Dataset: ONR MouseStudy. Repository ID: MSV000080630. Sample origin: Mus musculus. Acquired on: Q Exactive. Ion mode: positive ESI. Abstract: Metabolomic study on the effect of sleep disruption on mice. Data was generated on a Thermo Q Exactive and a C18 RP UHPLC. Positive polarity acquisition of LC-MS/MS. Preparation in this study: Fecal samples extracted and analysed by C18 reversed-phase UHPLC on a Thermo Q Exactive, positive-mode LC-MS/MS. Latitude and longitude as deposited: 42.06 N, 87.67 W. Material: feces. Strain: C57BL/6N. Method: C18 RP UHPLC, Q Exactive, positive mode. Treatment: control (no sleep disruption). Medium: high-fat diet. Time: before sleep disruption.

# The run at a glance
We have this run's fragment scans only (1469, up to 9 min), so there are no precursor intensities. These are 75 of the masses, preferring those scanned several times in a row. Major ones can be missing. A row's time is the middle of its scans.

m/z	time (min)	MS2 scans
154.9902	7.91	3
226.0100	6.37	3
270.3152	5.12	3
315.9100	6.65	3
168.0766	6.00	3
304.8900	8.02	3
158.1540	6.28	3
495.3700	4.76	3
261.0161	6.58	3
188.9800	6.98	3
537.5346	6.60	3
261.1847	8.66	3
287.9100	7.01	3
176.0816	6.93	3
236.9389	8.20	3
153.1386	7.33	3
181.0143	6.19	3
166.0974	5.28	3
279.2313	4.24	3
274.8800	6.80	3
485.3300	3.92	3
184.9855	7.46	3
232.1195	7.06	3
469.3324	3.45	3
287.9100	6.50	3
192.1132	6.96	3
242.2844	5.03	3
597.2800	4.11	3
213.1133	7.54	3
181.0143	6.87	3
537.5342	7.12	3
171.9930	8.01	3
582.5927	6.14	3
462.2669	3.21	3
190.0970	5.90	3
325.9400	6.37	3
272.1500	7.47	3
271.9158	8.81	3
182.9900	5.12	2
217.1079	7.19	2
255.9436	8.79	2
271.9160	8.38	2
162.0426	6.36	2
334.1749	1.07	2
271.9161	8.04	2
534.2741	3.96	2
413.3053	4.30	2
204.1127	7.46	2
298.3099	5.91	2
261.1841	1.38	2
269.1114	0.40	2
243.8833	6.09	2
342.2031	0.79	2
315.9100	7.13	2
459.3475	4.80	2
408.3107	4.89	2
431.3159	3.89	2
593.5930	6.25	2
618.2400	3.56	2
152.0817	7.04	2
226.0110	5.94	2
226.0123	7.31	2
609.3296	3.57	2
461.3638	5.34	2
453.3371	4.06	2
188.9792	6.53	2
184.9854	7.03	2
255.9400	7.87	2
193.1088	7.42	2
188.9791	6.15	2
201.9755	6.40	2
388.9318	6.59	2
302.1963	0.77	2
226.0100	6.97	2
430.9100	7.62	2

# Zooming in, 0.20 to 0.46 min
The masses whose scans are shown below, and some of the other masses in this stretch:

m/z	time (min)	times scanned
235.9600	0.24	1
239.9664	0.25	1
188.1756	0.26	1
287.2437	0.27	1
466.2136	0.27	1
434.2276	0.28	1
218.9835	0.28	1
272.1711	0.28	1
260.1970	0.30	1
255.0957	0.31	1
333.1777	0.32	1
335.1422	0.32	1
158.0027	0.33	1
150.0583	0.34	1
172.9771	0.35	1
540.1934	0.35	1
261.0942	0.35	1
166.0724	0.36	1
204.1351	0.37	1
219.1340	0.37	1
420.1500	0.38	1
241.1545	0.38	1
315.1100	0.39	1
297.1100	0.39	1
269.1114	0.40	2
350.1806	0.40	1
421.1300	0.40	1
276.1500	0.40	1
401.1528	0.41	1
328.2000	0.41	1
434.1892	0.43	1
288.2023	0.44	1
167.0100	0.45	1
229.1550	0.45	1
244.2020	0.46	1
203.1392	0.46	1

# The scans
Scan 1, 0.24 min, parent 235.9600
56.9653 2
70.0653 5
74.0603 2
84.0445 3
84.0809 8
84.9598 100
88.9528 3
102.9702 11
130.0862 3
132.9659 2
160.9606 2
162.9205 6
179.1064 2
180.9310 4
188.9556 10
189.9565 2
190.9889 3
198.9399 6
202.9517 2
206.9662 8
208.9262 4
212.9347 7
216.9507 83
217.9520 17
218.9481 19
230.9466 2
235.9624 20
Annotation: Reads as inorganic or metal-containing ion. Confidence 0.80.

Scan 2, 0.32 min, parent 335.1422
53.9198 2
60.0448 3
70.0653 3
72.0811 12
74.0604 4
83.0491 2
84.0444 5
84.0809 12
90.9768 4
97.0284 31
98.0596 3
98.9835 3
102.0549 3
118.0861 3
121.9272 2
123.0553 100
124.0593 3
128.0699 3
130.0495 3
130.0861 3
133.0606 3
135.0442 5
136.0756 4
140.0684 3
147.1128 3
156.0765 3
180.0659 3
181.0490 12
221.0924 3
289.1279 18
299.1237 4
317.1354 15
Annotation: Small ions: 84.0809 C5H10N+, 72.0811 C4H10N+. Formula candidates: C11H24N2NaO8+ 0.13.

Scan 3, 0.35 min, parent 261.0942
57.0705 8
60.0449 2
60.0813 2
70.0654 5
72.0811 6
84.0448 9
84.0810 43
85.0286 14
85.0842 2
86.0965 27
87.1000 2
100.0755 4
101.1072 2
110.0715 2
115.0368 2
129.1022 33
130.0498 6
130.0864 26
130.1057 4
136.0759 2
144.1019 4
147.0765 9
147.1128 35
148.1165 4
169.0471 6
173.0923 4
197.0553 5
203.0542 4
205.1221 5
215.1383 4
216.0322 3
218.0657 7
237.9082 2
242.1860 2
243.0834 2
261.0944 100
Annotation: Small ions: 130.0498 C5H8NO3+, 86.0965 C5H12N+, 85.0286 C4H5O2+, 84.0810 C5H10N+, 84.0448 C4H6NO+, 72.0811 C4H10N+, 70.0654 C4H8N+, 60.0813 C3H10N+, 60.0449 C2H6NO+, 57.0705 C4H9+.

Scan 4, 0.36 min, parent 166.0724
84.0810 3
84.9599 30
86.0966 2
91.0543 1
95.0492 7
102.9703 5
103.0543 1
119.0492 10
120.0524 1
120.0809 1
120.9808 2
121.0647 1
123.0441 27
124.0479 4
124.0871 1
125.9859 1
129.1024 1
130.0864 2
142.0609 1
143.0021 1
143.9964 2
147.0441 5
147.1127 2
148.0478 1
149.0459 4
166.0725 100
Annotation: Likely formula C6H7N5O ([M+H]+, ion C6H8N5O+).

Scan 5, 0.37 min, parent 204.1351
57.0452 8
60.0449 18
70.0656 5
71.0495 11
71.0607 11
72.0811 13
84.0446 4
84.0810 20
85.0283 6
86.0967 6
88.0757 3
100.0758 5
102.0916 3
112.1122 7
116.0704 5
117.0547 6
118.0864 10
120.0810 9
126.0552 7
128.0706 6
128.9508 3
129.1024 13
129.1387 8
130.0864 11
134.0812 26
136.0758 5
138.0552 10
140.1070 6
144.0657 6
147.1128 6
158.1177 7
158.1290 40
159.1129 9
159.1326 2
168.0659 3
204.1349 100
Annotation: Likely formula C8H17N3O3 ([M+H]+, ion C8H18N3O3+). Confidence 0.71.
Peak formulas, by exact mass: 57.0452 C2H5N2+ loss of C6H13NO3; 60.0449 C2H6NO+ loss of C6H12N2O2; 70.0656 C4H8N+ loss of C4H10N2O3; 71.0495 C4H7O+ loss of C4H11N3O2; 71.0607 C3H7N2+ loss of C5H11NO3; 72.0811 C4H10N+ loss of C4H8N2O3; 84.0446 C4H6NO+ loss of C4H12N2O2; 84.0810 C5H10N+ loss of C3H8N2O3; 85.0283 C4H5O2+ loss of C4H13N3O; 86.0967 C5H12N+ loss of C3H6N2O3; 88.0757 C4H10NO+ loss of C4H8N2O2; 100.0758 C5H10NO+ loss of C3H8N2O2; 102.0916 C5H12NO+ loss of C3H6N2O2; 112.1122 C7H14N+ loss of CH4N2O3; 116.0704 C5H10NO2+ loss of C3H8N2O; 117.0547 C5H9O3+ loss of C3H9N3; 118.0864 C5H12NO2+ loss of C3H6N2O; 126.0552 C6H8NO2+; 128.0706 C6H10NO2+ loss of C2H8N2O; 129.1024 C6H13N2O+ loss of C2H5NO2; 129.1387 C7H17N2+ loss of CHNO3; 130.0864 C6H12NO2+ loss of C2H6N2O; 134.0812 C5H12NO3+ loss of C3H6N2; 144.0657 C6H10NO3+ loss of C2H8N2; 147.1128 C6H15N2O2+ loss of C2H3NO; 158.1290 C7H16N3O+ loss of CH2O2; 159.1129 C7H15N2O2+ loss of CH3NO; 204.1349 C8H18N3O3+ precursor

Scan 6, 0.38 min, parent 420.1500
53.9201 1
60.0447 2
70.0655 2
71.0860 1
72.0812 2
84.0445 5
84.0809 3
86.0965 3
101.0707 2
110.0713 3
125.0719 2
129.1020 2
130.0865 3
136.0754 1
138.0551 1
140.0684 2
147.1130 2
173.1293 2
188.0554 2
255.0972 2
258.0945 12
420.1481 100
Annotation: Small ions: 125.0719 C6H9N2O+, 101.0707 C4H9N2O+, 86.0965 C5H12N+, 84.0809 C5H10N+, 84.0445 C4H6NO+, 72.0812 C4H10N+, 71.0860 C5H11+, 70.0655 C4H8N+, 60.0447 C2H6NO+.

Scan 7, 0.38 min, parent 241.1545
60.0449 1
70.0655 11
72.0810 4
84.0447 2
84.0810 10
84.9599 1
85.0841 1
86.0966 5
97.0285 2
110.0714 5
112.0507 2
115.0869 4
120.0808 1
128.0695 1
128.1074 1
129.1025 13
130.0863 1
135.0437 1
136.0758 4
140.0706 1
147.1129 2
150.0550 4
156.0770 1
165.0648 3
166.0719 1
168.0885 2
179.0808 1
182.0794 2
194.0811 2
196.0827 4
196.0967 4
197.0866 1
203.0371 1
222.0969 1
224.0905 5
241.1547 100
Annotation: Best ion formula, uncertain: C12H21N2O3+. Confidence 0.77.
Peak formulas, by exact mass: 60.0449 C2H6NO+ loss of C10H15NO2; 70.0655 C4H8N+ loss of C8H13NO3; 72.0810 C4H10N+ loss of C8H11NO3; 84.0447 C4H6NO+ loss of C8H15NO2; 84.0810 C5H10N+ loss of C7H11NO3; 86.0966 C5H12N+ loss of C7H9NO3; 97.0285 C5H5O2+ loss of C7H16N2O; 115.0869 C5H11N2O+ loss of C7H10O2; 120.0808 C8H10N+ loss of C4H11NO3; 128.1074 C7H14NO+ loss of C5H7NO2; 129.1025 C6H13N2O+ loss of C6H8O2; 130.0863 C6H12NO2+ loss of C6H9NO; 136.0758 C8H10NO+ loss of C4H11NO2; 140.0706 C7H10NO2+ loss of C5H11NO; 147.1129 C6H15N2O2+ loss of C6H6O; 168.0885 C8H12N2O2+•; 179.0808 C9H11N2O2+; 196.0967 C10H14NO3+ loss of C2H7N; 241.1547 C12H21N2O3+ precursor

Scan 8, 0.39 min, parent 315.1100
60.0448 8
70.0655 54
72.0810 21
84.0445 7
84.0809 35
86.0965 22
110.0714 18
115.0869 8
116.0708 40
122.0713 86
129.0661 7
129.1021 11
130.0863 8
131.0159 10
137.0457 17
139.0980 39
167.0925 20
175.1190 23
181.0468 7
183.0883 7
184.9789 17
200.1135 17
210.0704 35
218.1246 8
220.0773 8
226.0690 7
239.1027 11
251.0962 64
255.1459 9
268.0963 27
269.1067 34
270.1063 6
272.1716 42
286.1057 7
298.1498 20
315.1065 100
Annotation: Small ions: 116.0708 C5H10NO2+, 115.0869 C5H11N2O+, 86.0965 C5H12N+, 84.0809 C5H10N+, 84.0445 C4H6NO+, 72.0810 C4H10N+, 70.0655 C4H8N+, 60.0448 C2H6NO+.

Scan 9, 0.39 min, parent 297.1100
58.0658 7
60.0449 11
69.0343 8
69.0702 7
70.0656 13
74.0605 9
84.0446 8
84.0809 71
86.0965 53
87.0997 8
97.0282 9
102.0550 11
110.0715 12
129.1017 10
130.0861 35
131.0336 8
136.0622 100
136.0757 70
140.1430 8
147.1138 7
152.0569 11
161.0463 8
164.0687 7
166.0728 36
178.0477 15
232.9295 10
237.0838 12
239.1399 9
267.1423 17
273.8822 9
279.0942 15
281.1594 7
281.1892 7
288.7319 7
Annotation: Small ions: 140.1430 C9H18N+, 102.0550 C4H8NO2+, 86.0965 C5H12N+, 84.0809 C5H10N+, 84.0446 C4H6NO+, 74.0605 C3H8NO+, 70.0656 C4H8N+, 69.0702 C5H9+, 69.0343 C4H5O+, 60.0449 C2H6NO+, 58.0658 C3H8N+.

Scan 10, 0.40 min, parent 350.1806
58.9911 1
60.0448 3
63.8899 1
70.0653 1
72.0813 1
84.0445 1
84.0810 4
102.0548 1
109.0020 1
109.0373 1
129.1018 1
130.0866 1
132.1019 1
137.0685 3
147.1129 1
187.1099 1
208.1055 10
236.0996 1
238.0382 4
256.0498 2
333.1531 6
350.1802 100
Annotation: Neutral losses: NH3 to 333.1531. Small ions: 102.0548 C4H8NO2+, 84.0810 C5H10N+, 84.0445 C4H6NO+, 72.0813 C4H10N+, 70.0653 C4H8N+, 60.0448 C2H6NO+.

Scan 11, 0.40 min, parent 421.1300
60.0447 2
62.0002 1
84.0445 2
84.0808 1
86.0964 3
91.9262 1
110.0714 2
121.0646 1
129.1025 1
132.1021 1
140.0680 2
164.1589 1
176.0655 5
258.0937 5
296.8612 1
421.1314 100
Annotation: Small ions: 86.0964 C5H12N+, 84.0808 C5H10N+, 84.0445 C4H6NO+, 60.0447 C2H6NO+.

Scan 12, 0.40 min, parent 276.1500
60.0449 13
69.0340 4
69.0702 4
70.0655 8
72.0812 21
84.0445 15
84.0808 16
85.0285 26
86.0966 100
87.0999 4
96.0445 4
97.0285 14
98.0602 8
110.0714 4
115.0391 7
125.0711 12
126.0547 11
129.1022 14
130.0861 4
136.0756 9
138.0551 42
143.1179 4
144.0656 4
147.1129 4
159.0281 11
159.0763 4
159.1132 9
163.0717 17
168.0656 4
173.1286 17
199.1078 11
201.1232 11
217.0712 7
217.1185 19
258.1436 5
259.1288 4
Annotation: Small ions: 86.0966 C5H12N+, 84.0808 C5H10N+, 72.0812 C4H10N+, 70.0655 C4H8N+, 60.0449 C2H6NO+.

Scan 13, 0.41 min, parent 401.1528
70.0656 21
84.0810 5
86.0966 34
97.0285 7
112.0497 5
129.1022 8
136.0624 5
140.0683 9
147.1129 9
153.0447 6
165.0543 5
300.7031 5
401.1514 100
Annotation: Small ions: 112.0497 C4H6N3O+, 86.0966 C5H12N+, 84.0810 C5H10N+, 70.0656 C4H8N+.

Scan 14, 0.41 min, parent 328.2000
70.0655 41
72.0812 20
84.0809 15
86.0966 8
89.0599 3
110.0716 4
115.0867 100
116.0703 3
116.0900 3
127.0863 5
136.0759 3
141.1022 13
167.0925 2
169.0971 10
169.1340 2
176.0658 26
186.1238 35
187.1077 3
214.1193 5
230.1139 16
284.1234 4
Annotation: Small ions: 115.0867 C5H11N2O+, 86.0966 C5H12N+, 84.0809 C5H10N+, 72.0812 C4H10N+, 70.0655 C4H8N+.

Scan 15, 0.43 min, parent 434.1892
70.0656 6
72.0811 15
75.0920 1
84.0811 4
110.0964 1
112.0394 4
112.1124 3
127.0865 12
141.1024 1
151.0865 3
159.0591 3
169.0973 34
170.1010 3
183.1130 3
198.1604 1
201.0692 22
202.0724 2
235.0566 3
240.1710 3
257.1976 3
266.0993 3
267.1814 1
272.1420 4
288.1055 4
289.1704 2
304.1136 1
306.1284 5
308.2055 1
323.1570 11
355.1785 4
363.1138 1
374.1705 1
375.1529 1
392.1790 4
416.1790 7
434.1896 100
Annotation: Likely formula C17H31N5O4S2 ([M+H]+, ion C17H32N5O4S2+). Confidence 0.86.
Peak formulas, by exact mass: 70.0656 C4H8N+; 72.0811 C4H10N+; 84.0811 C5H10N+; 112.0394 C5H6NO2+; 112.1124 C7H14N+; 127.0865 C6H11N2O+; 151.0865 C8H11N2O+; 159.0591 C6H11N2OS+; 169.0973 C8H13N2O2+; 183.1130 C9H15N2O2+; 240.1710 C12H22N3O2+ loss of C5H10N2O2S2; 257.1976 C12H25N4O2+ loss of C5H7NO2S2; 266.0993 C9H20N3O2S2+ loss of C8H12N2O2; 272.1420 C12H22N3O2S+ loss of C5H10N2O2S; 289.1704 C12H25N4O2S+ loss of C5H7NO2S; 323.1570 C12H27N4O2S2+ loss of C5H5NO2; 355.1785 C16H27N4O3S+ loss of CH5NOS; 392.1790 C15H30N5O3S2+ loss of C2H2O; 416.1790 C17H30N5O3S2+ loss of H2O; 434.1896 C17H32N5O4S2+ precursor

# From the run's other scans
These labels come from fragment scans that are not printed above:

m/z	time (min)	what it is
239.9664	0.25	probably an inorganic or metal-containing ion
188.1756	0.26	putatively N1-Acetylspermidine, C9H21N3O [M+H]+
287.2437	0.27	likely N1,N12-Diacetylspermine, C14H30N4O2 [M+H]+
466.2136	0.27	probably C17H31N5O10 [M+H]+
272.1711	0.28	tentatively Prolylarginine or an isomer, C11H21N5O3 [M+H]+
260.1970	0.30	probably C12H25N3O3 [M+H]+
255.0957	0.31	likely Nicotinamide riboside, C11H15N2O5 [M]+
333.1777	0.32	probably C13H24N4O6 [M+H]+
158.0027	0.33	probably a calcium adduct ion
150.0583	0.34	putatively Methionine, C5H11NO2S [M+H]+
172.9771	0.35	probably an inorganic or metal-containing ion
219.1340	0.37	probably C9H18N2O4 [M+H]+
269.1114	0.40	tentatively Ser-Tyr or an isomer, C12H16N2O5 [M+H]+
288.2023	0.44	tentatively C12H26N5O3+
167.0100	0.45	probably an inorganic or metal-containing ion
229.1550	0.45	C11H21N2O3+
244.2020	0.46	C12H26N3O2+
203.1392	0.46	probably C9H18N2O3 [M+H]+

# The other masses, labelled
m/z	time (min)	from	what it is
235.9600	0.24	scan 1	probably an inorganic or metal-containing ion
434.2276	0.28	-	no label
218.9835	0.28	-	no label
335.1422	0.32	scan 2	no label
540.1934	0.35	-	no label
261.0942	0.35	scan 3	no label
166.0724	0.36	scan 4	probably C6H7N5O [M+H]+
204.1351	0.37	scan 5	probably C8H17N3O3 [M+H]+
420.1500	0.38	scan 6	no label
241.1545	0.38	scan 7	tentatively C12H21N2O3+
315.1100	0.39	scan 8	no label
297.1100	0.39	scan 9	no label
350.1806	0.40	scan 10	no label
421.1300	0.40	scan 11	no label
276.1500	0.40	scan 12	no label
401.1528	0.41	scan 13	no label
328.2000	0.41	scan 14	no label
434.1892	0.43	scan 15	probably C17H31N5O4S2 [M+H]+